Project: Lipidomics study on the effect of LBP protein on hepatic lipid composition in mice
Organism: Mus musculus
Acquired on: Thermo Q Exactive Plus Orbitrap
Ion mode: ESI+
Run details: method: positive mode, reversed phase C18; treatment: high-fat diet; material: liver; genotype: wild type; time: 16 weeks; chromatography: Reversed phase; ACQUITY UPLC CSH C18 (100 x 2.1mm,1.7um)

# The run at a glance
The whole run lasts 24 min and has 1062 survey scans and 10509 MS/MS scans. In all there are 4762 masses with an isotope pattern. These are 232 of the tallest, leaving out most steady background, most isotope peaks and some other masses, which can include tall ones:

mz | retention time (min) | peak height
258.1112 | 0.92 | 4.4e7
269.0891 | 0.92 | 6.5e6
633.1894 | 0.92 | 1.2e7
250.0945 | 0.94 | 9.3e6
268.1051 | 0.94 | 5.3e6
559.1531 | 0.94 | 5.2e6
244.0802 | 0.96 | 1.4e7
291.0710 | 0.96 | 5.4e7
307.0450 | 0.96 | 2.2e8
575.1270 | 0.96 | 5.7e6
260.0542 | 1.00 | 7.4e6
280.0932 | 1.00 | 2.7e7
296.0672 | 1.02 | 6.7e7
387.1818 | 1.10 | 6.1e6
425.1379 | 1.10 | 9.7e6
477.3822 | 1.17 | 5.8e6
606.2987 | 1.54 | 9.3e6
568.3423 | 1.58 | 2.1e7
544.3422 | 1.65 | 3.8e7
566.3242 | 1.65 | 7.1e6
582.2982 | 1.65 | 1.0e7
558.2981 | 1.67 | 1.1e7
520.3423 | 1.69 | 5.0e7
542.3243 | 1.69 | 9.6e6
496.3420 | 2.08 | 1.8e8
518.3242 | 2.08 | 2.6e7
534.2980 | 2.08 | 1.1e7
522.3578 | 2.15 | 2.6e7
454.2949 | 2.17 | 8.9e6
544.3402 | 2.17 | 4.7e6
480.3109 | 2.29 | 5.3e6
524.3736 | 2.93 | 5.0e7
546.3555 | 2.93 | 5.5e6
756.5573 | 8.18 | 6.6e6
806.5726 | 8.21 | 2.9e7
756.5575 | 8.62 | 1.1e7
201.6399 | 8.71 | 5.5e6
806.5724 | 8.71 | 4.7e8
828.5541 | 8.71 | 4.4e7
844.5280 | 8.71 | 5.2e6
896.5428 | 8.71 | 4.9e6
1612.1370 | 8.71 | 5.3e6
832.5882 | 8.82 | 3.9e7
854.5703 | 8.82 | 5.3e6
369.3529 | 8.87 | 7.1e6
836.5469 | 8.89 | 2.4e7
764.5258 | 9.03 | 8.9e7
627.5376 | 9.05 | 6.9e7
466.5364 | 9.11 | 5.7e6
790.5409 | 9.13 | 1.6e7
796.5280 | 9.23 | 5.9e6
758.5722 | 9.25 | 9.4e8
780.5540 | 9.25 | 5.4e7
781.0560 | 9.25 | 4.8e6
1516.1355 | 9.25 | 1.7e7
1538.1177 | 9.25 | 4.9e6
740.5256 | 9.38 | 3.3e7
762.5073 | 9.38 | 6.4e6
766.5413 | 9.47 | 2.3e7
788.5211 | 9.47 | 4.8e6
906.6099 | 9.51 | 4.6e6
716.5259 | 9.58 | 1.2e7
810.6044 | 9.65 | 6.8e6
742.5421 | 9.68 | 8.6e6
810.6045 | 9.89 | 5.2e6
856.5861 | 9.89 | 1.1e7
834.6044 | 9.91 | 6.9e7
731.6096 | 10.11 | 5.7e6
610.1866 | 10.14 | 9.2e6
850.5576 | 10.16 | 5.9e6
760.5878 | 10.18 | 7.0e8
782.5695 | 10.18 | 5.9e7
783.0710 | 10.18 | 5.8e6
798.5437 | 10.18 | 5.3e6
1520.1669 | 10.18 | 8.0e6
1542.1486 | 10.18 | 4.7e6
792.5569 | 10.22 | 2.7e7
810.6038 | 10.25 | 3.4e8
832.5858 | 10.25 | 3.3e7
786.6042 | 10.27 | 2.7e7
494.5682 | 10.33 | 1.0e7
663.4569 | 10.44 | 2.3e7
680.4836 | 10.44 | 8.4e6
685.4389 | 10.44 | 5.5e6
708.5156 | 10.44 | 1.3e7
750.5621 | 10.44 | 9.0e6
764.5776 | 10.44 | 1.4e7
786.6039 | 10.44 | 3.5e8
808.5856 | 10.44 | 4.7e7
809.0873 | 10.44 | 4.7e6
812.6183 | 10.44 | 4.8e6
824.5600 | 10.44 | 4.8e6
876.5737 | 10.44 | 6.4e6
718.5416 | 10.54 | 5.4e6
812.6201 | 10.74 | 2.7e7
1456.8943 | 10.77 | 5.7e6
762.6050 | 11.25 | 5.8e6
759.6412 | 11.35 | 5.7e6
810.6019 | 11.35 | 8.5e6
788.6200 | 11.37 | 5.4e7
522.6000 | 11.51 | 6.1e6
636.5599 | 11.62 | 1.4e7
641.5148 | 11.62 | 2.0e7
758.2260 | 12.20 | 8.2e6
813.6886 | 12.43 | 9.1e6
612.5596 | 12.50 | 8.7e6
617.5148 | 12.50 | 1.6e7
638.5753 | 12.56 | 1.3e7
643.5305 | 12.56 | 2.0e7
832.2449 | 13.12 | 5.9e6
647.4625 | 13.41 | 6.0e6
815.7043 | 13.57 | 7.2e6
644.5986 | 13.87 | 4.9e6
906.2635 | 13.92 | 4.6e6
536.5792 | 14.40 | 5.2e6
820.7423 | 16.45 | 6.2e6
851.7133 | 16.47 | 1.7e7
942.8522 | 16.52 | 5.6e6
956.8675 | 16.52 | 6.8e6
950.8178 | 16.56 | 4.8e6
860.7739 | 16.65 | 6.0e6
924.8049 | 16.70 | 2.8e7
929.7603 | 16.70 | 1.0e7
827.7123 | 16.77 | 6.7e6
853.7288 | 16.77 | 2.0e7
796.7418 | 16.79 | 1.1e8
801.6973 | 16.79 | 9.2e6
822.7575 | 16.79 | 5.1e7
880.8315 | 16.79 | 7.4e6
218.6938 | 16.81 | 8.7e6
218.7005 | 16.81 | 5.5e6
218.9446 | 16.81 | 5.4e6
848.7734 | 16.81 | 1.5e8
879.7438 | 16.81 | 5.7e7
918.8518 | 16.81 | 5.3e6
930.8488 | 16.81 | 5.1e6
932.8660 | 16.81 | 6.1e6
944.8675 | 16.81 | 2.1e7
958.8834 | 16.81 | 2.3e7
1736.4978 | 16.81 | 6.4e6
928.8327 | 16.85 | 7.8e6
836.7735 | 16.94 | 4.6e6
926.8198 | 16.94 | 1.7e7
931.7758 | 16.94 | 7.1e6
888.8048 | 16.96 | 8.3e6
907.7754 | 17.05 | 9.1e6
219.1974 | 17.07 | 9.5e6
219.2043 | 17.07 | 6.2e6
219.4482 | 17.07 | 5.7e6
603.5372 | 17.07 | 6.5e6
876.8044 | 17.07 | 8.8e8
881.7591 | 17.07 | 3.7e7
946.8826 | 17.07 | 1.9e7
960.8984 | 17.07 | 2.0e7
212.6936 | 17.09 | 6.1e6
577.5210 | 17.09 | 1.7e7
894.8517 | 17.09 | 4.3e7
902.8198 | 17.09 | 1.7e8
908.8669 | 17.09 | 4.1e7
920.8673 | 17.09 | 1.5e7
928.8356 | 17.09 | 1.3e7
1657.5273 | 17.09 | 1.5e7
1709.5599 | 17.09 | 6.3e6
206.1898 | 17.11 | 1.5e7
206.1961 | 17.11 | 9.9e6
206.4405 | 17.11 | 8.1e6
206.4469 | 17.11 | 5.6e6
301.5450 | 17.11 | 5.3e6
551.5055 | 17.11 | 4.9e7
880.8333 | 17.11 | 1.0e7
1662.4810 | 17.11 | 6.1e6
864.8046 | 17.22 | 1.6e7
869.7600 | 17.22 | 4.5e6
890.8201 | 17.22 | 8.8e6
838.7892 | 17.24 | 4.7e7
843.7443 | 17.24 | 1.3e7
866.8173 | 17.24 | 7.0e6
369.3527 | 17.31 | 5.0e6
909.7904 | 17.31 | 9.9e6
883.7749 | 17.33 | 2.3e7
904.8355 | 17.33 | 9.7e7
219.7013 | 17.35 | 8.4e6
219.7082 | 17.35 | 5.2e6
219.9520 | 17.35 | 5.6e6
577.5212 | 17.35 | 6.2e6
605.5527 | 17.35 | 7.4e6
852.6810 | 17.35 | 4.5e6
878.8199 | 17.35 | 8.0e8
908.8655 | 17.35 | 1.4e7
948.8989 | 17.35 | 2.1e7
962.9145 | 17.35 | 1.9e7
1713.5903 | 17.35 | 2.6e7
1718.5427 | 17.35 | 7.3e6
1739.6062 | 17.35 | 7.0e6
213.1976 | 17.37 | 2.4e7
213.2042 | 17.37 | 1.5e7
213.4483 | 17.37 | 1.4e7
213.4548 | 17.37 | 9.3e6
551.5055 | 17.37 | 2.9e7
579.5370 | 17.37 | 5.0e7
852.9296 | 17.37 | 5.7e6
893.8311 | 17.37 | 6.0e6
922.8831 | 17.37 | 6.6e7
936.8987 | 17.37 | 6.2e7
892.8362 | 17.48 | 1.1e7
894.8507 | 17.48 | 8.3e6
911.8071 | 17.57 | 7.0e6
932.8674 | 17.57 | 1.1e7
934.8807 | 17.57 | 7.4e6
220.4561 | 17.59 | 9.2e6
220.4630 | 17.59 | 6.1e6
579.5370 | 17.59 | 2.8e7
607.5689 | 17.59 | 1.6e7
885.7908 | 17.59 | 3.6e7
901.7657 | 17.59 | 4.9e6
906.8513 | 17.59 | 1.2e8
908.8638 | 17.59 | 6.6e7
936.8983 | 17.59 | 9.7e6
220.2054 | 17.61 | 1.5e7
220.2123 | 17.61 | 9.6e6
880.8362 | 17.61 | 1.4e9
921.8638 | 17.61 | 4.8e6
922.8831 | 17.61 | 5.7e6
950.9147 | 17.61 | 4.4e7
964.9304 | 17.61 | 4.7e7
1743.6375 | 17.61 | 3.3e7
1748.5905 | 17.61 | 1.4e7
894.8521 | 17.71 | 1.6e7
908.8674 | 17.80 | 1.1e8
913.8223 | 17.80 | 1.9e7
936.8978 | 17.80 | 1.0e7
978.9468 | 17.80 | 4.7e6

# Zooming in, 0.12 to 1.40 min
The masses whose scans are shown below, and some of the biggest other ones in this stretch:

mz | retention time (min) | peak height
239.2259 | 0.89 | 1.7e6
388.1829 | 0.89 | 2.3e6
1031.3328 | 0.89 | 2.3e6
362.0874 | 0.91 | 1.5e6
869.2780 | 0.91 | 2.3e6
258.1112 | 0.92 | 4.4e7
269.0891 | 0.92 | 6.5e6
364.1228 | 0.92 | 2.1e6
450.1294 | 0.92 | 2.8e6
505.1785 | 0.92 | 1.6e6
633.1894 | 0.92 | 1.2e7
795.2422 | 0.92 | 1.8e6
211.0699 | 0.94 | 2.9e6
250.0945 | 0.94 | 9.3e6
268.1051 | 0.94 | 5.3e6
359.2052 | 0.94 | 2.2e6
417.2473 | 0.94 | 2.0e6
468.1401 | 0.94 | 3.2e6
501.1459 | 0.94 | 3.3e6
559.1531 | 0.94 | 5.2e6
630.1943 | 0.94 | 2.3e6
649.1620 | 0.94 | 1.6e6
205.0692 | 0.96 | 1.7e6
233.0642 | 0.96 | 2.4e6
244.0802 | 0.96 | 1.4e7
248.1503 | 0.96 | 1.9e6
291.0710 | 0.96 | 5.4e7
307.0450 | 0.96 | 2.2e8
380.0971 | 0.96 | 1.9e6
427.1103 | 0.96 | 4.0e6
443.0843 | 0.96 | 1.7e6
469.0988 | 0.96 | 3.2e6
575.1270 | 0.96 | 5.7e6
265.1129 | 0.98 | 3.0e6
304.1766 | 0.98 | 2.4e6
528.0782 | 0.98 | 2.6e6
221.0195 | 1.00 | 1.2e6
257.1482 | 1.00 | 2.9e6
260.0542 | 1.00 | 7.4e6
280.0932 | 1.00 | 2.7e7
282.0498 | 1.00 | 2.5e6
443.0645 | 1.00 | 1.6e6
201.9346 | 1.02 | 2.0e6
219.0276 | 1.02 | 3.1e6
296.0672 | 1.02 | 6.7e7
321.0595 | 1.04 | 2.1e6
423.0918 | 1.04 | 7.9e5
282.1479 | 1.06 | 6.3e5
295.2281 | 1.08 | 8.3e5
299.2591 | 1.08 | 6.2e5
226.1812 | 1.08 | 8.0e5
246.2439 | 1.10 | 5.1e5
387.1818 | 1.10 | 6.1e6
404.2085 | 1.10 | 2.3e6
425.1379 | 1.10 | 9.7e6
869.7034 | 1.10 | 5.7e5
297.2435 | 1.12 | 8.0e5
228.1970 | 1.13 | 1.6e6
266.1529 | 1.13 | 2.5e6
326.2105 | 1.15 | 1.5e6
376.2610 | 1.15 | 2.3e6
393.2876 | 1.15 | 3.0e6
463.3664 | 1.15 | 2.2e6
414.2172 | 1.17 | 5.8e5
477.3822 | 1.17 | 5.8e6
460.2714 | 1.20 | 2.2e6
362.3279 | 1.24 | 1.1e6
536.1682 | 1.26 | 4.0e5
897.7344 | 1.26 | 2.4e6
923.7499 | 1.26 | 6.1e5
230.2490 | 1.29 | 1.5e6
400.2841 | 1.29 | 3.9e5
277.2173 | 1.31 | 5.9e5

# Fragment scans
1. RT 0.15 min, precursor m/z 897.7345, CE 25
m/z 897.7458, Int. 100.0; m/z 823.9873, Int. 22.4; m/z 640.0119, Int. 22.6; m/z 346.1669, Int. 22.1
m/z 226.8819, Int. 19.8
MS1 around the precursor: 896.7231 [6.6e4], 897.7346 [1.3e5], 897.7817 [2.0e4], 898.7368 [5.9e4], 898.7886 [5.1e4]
Composition C55H102KO6+; not identified further. This ion alone may not settle the call.

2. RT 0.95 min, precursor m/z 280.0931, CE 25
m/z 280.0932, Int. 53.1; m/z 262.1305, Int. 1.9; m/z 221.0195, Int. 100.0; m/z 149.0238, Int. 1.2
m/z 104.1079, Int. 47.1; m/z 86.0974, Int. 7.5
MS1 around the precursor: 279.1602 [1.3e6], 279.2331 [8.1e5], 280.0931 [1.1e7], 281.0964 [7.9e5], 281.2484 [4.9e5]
C8H20NO6P, seen as [M+Na]+; assigned to Glycero-3-phosphocholine, C[N+](C)(C)CCOP(=O)([O-])OCC(O)CO. Class: Glycerophospholipids.
Assigned peaks:
  m/z 280.0932 C8H20NNaO6P+ precursor
  m/z 221.0195 C5H11NaO6P+ (*CCOP(=O)([O-])OCC(O)CO)
  m/z 104.1079 C5H14NO+ choline
  m/z 86.0974 C5H12N+
Candidates for C8H20NO6P [M+Na]+, with the chance of each:
  Glycero-3-phosphocholine, C[N+](C)(C)CCOP(=O)([O-])OCC(O)CO, p=98%
  none of these, p=2%

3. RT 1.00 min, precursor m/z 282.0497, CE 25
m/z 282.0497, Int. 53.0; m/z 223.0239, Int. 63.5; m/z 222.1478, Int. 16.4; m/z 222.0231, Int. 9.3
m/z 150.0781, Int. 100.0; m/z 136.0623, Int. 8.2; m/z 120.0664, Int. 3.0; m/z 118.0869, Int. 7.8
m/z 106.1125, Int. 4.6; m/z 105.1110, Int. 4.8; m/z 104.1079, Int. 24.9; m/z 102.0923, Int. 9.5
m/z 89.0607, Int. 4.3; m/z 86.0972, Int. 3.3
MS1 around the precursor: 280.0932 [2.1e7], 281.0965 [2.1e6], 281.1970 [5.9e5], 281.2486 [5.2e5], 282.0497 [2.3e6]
By mass alone: 118.0869 C5H12NO2+, 102.0923 C5H12NO+.

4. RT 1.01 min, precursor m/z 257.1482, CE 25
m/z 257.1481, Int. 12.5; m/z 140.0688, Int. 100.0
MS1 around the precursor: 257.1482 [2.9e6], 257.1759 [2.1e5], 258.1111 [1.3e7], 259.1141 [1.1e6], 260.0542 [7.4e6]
Composition C10H22N2NaO4+; not identified further. This ion alone may not settle the call.
Assigned peaks:
  m/z 257.1481 C10H22N2NaO4+ precursor
  m/z 140.0688 C5H11NNaO2+

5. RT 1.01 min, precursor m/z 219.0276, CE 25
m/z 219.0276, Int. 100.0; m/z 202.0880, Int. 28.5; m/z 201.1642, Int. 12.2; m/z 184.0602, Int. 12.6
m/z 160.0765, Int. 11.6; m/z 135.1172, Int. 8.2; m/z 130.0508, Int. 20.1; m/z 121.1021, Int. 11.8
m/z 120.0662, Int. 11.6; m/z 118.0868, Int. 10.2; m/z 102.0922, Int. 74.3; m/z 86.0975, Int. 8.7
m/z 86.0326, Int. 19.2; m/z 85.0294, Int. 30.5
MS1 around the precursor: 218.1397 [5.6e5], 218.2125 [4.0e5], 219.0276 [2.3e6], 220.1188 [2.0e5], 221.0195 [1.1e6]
By mass alone: 130.0508 C5H8NO3+, 85.0294 C4H5O2+.

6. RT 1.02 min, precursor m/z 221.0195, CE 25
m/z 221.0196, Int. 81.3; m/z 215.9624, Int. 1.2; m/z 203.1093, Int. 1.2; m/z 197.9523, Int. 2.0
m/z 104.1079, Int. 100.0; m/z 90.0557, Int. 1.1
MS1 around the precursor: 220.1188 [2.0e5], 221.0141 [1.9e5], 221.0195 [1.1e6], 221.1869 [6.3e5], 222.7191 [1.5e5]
Comes out with scan 2, which has this ion among its fragments, so it may be a piece formed before the scan. From this scan alone: Composition C5H11NaO6P+; not identified further. May be an in-source fragment. Some main peaks are unassigned, so the spectrum may be mixed.

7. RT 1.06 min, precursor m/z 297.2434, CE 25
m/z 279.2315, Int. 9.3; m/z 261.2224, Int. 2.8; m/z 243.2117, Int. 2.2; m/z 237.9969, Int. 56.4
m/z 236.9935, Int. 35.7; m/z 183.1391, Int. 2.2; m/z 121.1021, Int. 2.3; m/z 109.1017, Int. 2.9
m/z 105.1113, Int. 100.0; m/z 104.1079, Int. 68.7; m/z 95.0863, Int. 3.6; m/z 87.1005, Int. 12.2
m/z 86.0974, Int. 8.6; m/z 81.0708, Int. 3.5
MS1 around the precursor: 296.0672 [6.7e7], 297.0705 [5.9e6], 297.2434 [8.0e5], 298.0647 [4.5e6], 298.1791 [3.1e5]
Tentative composition C18H33O3+. Some main peaks are unassigned, so the spectrum may be mixed. The spectrum may be mixed.

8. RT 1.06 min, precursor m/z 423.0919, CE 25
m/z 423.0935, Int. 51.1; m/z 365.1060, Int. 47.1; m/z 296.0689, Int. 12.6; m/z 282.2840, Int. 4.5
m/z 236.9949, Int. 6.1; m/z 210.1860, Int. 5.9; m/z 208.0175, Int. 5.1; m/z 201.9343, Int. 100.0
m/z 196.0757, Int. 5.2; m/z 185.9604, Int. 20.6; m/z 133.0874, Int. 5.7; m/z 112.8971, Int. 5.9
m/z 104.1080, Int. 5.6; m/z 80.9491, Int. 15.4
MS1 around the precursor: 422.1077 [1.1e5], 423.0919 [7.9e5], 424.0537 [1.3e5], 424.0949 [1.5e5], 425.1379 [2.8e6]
By mass alone: 133.0874 C6H13O3+, 104.1080 C5H14NO+.

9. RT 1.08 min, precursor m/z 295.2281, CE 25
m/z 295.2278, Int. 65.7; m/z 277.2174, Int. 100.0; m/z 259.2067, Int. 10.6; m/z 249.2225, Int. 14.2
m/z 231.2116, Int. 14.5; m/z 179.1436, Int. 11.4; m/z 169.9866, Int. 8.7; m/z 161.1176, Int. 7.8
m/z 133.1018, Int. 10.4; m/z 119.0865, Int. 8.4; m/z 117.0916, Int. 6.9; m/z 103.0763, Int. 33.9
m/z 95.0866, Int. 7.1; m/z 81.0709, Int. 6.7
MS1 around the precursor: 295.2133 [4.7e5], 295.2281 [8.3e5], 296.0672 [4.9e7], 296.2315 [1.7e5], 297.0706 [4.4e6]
Composition C18H31O3+; not identified further.

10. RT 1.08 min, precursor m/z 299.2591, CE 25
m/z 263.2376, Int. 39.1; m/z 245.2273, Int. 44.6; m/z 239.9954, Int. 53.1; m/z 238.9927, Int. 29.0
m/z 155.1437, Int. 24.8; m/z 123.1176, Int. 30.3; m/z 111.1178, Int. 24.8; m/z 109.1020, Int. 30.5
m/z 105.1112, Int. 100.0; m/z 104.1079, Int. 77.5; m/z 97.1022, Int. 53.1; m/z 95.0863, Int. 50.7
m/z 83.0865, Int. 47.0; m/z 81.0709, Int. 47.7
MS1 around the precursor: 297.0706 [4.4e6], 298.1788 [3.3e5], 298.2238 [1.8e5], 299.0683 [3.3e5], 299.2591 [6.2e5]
Ion C18H35O3+, likely [M+H]+ of C18H34O3; structure open.
Assigned peaks:
  m/z 155.1437 C10H19O+
  m/z 123.1176 C9H15+
  m/z 111.1178 C8H15+
  m/z 109.1020 C8H13+
  m/z 97.1022 C7H13+
  m/z 95.0863 C7H11+
  m/z 83.0865 C6H11+
  m/z 81.0709 C6H9+

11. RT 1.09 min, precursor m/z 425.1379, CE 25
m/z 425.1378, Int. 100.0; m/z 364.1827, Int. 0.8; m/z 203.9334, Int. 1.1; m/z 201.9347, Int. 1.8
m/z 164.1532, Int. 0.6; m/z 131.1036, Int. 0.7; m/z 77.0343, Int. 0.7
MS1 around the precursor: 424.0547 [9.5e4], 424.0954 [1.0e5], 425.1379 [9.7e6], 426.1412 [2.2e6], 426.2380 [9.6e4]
Tentative composition C22H26KO6+. This ion alone may not settle the call.

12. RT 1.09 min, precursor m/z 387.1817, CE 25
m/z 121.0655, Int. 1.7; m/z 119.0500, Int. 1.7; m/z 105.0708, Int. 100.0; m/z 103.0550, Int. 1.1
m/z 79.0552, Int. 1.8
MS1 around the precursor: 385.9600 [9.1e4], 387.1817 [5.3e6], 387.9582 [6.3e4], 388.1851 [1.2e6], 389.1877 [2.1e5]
Appears at about the same time as scan 11, and the two masses fit one molecule, C22H26O6, as [M+K]+ there and [M+H]+ here. That would make the ion C22H27O6+.
Assigned peaks:
  m/z 105.0708 C8H9+

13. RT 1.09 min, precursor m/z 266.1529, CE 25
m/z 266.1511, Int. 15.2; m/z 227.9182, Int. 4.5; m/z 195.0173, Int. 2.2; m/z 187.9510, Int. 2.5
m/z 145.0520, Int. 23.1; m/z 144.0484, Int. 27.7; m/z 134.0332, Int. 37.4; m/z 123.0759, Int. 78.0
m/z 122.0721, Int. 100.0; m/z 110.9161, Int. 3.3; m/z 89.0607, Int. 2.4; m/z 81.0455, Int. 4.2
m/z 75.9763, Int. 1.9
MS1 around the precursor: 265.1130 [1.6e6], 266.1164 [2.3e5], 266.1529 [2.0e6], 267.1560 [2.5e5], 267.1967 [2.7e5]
Composition C13H25KNO2+; not identified further. This ion alone may not settle the call.

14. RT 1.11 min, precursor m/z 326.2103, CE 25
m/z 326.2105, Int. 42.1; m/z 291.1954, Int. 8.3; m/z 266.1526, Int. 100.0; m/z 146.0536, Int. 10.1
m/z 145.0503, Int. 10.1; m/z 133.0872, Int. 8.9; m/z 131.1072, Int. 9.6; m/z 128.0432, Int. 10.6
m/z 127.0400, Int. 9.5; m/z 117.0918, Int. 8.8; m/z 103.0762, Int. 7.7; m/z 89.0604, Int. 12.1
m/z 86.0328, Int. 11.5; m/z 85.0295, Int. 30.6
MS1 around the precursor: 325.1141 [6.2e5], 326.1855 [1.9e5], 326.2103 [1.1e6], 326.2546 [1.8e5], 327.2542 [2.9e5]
By mass alone: 133.0872 C6H13O3+, 127.0400 C6H7O3+, 117.0918 C6H13O2+, 103.0762 C5H11O2+, 89.0604 C4H9O2+, 85.0295 C4H5O2+.

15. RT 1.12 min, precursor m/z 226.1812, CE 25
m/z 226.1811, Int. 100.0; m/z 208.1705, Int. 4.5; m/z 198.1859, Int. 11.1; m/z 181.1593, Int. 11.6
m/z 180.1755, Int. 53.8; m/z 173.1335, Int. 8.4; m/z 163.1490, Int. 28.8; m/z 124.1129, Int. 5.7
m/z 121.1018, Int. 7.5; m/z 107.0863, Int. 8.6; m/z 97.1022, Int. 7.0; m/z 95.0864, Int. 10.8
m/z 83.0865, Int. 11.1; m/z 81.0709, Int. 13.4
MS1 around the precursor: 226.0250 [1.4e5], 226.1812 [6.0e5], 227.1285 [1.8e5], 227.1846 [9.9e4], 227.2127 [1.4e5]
Composition C13H24NO2+; not identified further.
Assigned peaks:
  m/z 226.1811 C13H24NO2+ precursor
  m/z 208.1705 C13H22NO+ (H2O lost)
  m/z 198.1859 C12H24NO+ (CO lost)
  m/z 181.1593 C12H21O+ (CH3NO lost)
  m/z 180.1755 C12H22N+ (CH2O2 lost)
  m/z 173.1335 C13H17+ (2 H2O + NH3 lost)
  m/z 163.1490 C12H19+ (CH5NO2 lost)
  m/z 124.1129 C8H14N+
  m/z 121.1018 C9H13+
  m/z 107.0863 C8H11+
  m/z 97.1022 C7H13+
  m/z 95.0864 C7H11+
  m/z 83.0865 C6H11+
  m/z 81.0709 C6H9+

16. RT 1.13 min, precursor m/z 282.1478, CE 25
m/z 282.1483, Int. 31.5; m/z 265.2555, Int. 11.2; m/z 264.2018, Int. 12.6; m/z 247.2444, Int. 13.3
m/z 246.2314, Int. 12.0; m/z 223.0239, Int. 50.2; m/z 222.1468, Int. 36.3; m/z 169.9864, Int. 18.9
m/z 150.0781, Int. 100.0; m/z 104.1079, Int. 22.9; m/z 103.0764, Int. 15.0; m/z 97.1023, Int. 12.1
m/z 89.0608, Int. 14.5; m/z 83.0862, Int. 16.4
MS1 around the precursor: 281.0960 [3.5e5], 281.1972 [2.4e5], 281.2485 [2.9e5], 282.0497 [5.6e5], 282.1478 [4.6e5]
By mass alone: 104.1079 C5H14NO+, 103.0764 C5H11O2+, 97.1023 C7H13+, 89.0608 C4H9O2+, 83.0862 C6H11+. The spectrum may be mixed.

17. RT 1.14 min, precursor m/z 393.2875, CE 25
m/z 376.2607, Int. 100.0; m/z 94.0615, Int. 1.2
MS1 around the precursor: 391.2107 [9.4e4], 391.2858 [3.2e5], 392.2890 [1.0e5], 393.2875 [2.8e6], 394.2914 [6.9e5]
Composition C21H37N4O3+; not identified further. This ion alone may not settle the call.

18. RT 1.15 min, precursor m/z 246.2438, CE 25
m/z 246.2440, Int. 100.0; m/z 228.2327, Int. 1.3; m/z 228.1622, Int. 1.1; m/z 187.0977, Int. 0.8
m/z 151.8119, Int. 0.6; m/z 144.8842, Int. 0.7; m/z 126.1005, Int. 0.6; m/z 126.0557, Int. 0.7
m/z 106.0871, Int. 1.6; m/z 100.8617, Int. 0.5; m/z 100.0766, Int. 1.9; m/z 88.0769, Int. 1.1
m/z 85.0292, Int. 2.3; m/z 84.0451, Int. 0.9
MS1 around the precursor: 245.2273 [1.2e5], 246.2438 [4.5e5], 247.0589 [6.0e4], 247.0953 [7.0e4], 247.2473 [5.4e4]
Composition C14H32NO2+; not identified further.

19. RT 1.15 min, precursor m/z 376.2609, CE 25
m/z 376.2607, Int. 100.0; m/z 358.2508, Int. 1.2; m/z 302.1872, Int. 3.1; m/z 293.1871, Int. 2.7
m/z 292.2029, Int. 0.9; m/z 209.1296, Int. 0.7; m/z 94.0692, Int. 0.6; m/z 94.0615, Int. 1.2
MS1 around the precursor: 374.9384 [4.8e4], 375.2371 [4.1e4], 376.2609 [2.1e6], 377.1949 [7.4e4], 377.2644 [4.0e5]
Elutes with scan 17, and the two masses fit one molecule, C21H33N3O3, as [M+NH4]+ there and [M+H]+ here. That would make the ion C21H34N3O3+.

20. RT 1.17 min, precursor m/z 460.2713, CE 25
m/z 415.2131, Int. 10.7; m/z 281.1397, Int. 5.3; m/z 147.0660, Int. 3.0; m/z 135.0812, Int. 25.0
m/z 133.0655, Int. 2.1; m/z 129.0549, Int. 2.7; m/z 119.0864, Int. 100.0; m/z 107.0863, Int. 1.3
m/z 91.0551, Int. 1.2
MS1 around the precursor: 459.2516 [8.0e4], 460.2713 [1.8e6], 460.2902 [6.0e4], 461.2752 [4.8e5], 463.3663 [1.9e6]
The ion is best explained as C26H38NO6+.
Assigned peaks:
  m/z 281.1397 C15H21O5+
  m/z 135.0812 C9H11O+
  m/z 119.0864 C9H11+

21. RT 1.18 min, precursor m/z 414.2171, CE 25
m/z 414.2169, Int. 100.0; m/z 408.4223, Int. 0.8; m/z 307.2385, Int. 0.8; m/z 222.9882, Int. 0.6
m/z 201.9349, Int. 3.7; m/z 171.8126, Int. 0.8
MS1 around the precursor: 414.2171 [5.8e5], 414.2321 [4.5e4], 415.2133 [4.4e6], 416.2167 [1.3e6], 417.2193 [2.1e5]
Comes out with scan 17, and the two masses fit one molecule, C21H33N3O3, as [M+NH4]+ there and [M+K]+ here. That would make the ion C21H33KN3O3+.

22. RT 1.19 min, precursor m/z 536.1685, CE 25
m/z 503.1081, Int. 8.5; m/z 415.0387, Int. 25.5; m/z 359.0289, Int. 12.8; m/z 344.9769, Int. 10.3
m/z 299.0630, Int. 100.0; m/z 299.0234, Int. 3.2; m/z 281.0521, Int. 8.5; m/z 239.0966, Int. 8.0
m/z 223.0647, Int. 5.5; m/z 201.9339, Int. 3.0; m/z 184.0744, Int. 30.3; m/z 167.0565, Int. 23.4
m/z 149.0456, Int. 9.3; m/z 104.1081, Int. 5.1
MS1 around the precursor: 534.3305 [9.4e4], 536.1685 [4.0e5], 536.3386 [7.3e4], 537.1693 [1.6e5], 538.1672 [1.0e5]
Reads as siloxane background ion.

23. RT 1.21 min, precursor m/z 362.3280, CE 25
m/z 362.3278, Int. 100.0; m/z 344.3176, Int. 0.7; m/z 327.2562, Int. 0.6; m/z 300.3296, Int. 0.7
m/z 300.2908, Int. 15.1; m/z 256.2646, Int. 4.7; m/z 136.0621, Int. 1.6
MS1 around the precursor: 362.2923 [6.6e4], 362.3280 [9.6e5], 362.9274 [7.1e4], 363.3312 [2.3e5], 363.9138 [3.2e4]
Ion C20H44NO4+, likely [M+H]+ of C20H43NO4; structure open.

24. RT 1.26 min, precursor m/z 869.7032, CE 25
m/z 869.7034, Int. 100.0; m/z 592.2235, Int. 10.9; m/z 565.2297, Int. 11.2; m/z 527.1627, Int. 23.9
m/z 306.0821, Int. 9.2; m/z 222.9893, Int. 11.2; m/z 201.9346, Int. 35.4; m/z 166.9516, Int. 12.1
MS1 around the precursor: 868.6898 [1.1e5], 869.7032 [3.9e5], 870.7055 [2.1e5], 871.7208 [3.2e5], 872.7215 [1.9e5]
Composition C53H98KO6+; not identified further. This ion alone may not settle the call. Some main peaks are unassigned, so the spectrum may be mixed.

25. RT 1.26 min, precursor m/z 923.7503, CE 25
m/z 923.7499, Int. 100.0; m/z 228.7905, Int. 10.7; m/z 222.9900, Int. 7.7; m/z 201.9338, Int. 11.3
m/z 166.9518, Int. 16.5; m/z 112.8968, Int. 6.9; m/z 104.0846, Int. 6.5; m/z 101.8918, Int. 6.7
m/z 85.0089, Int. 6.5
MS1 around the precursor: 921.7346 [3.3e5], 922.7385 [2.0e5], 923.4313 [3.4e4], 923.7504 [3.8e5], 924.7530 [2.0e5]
Tentative composition C57H104KO6+. This ion alone may not settle the call.

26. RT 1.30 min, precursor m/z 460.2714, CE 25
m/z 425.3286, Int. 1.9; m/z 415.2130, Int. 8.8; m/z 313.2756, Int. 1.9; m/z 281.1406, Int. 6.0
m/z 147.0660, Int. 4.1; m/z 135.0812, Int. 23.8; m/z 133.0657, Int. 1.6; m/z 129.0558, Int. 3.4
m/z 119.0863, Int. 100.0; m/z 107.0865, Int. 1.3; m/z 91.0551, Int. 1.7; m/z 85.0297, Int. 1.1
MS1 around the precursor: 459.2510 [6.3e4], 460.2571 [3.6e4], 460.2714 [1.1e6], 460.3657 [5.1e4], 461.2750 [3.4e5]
The ion is best explained as C26H38NO6+.
Assigned peaks:
  m/z 281.1406 C15H21O5+
  m/z 147.0660 C6H11O4+
  m/z 135.0812 C9H11O+
  m/z 119.0863 C9H11+

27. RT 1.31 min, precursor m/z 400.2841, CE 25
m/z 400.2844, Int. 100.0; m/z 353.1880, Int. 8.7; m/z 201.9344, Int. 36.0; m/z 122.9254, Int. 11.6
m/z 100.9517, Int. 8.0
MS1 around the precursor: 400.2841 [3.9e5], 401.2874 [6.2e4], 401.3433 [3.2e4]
Appears at about the same time as scan 23, and the two masses fit one molecule, C20H43NO4, as [M+H]+ there and [M+K]+ here. So this ion is probably C20H43KNO4+.

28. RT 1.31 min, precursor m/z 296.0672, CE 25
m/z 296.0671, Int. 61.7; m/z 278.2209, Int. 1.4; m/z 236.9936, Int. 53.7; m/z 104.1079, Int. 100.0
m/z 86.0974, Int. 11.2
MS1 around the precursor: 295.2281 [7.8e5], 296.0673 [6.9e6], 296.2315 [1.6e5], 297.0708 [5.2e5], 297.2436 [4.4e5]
This mass peaks at the same time as that of scan 2, and together they fit one molecule, C8H20NO6P, as [M+Na]+ there and [M+K]+ here. C8H20NO6P, seen as [M+K]+; assigned to Glycero-3-phosphocholine, C[N+](C)(C)CCOP(=O)([O-])OCC(O)CO. Class: Glycerophospholipids.
Assigned peaks:
  m/z 296.0671 C8H20KNO6P+ precursor
  m/z 236.9936 C5H11KO6P+ (*CCOP(=O)([O-])OCC(O)CO)
  m/z 104.1079 C5H14NO+ choline
  m/z 86.0974 C5H12N+
Candidates for C8H20NO6P [M+K]+, with the chance of each:
  Glycero-3-phosphocholine, C[N+](C)(C)CCOP(=O)([O-])OCC(O)CO, p=95%
  none of these, p=5%

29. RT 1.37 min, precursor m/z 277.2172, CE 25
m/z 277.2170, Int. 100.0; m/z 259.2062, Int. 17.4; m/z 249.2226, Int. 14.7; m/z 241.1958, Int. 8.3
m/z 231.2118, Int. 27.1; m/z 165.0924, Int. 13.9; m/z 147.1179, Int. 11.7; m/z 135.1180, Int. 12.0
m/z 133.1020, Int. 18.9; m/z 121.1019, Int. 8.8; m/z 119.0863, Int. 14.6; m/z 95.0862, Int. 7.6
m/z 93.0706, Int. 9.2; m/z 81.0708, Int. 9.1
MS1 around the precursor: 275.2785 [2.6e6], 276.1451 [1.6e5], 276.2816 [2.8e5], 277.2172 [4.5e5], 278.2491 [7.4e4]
Composition C18H29O2+; not identified further.
Assigned peaks:
  m/z 277.2170 C18H29O2+ precursor
  m/z 249.2226 C17H29O+ (CO lost)
  m/z 231.2118 C17H27+ (CH2O2 lost)
  m/z 165.0924 C10H13O2+
  m/z 147.1179 C11H15+
  m/z 135.1180 C10H15+
  m/z 133.1020 C10H13+
  m/z 121.1019 C9H13+
  m/z 119.0863 C9H11+
  m/z 95.0862 C7H11+
  m/z 93.0706 C7H9+
  m/z 81.0708 C6H9+

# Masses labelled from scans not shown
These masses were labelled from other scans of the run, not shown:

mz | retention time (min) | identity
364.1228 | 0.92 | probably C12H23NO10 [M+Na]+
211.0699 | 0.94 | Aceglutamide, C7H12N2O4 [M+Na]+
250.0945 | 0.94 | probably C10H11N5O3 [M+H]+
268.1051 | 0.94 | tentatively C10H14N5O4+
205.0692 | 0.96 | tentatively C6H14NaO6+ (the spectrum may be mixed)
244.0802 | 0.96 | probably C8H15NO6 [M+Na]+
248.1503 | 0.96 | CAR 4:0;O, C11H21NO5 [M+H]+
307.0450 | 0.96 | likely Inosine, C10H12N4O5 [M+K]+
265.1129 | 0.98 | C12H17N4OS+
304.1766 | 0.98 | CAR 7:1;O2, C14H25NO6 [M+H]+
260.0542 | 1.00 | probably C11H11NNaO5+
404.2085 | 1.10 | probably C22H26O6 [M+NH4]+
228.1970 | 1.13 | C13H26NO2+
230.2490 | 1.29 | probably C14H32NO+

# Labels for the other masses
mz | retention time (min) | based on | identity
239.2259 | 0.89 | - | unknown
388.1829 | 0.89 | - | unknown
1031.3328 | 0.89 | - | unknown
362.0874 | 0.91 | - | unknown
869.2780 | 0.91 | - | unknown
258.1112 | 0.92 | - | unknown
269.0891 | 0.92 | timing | probably [M+H]+ of the molecule that gives 307.0450 (likely Inosine)
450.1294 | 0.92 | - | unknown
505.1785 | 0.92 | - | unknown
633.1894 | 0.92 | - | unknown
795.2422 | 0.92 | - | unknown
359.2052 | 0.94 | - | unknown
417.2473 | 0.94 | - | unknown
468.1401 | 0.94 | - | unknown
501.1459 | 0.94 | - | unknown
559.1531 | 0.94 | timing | probably [2M+Na]+ of the molecule that gives 307.0450 (likely Inosine)
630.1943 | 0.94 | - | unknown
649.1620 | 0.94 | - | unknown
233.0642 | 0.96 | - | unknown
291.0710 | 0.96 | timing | probably [M+Na]+ of the molecule that gives 307.0450 (likely Inosine)
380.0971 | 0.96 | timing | probably [M+K]+ of the molecule that gives 364.1228 (C12H23NO10)
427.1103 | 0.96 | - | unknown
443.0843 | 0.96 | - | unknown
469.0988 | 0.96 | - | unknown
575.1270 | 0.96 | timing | probably [2M+K]+ of the molecule that gives 307.0450 (likely Inosine)
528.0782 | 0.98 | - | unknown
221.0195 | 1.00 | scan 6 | probably C5H11NaO6P+ (the spectrum may be mixed)
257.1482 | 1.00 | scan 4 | probably C10H22N2NaO4+
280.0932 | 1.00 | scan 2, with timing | probably [M+Na]+ of the molecule that gives 296.0672 (Glycero-3-phosphocholine)
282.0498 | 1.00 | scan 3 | unknown
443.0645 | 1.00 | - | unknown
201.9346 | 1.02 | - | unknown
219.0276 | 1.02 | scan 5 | unknown
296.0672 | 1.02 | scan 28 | Glycero-3-phosphocholine, C8H20NO6P [M+K]+
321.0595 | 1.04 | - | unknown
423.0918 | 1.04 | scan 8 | unknown
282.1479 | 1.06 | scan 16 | unknown
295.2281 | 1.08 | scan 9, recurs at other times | probably C18H31O3+ (perhaps background, or a peak's tail)
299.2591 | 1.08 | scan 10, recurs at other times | probably C18H34O3 [M+H]+ (perhaps background, or a peak's tail)
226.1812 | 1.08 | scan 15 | C13H24NO2+
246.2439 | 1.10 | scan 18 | probably C14H32NO2+
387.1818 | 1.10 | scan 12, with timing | probably [M+H]+ of the molecule that gives 404.2085 (C22H26O6)
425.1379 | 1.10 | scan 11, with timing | probably [M+K]+ of the molecule that gives 404.2085 (C22H26O6)
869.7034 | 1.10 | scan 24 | probably C53H98KO6+ (the spectrum may be mixed)
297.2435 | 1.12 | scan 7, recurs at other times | tentatively C18H33O3+ (the spectrum may be mixed) (perhaps background, or a peak's tail)
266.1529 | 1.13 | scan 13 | probably C13H25KNO2+
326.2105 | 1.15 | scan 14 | unknown
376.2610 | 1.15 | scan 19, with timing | probably [M+H]+ of the molecule that gives 393.2876 (C21H33N3O3)
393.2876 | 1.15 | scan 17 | probably C21H37N4O3+, which with 376.2610 and 414.2172 fits [M+NH4]+ of C21H33N3O3
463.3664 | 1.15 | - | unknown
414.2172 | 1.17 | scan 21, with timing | probably [M+K]+ of the molecule that gives 393.2876 (C21H33N3O3)
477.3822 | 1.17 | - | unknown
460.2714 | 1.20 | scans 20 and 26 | C26H38NO6+
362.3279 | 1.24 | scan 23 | probably C20H43NO4 [M+H]+
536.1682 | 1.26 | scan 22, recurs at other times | probably a siloxane background ion (perhaps background, or a peak's tail)
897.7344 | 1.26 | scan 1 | probably C55H102KO6+
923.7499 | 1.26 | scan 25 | tentatively C57H104KO6+
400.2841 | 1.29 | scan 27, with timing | probably [M+K]+ of the molecule that gives 362.3279 (C20H43NO4)
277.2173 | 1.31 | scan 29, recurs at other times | C18H29O2+ (perhaps background, or a peak's tail)

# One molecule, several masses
- At 0.92 min, 2 masses probably come from one molecule, C12H23NO10: 364.1228 [M+Na]+ and 380.0971 [M+K]+.
- At 0.96 min, 5 masses probably come from one molecule, likely Inosine (C10H12N4O5): 307.0450 [M+K]+, 269.0891 [M+H]+, 291.0710 [M+Na]+, 559.1531 [2M+Na]+ and 575.1270 [2M+K]+.
- At 1.02 min, 2 masses probably come from one molecule, Glycero-3-phosphocholine (C8H20NO6P): 296.0672 [M+K]+ and 280.0932 [M+Na]+.
- At 1.10 min, 3 masses probably come from one molecule, C22H26O6: 404.2085 [M+NH4]+, 387.1818 [M+H]+ and 425.1379 [M+K]+.
- At 1.15 min, 3 masses probably come from one molecule, C21H33N3O3: 393.2876 [M+NH4]+, 376.2610 [M+H]+ and 414.2172 [M+K]+.
- At 1.24 min, 2 masses probably come from one molecule, C20H43NO4: 362.3279 [M+H]+ and 400.2841 [M+K]+.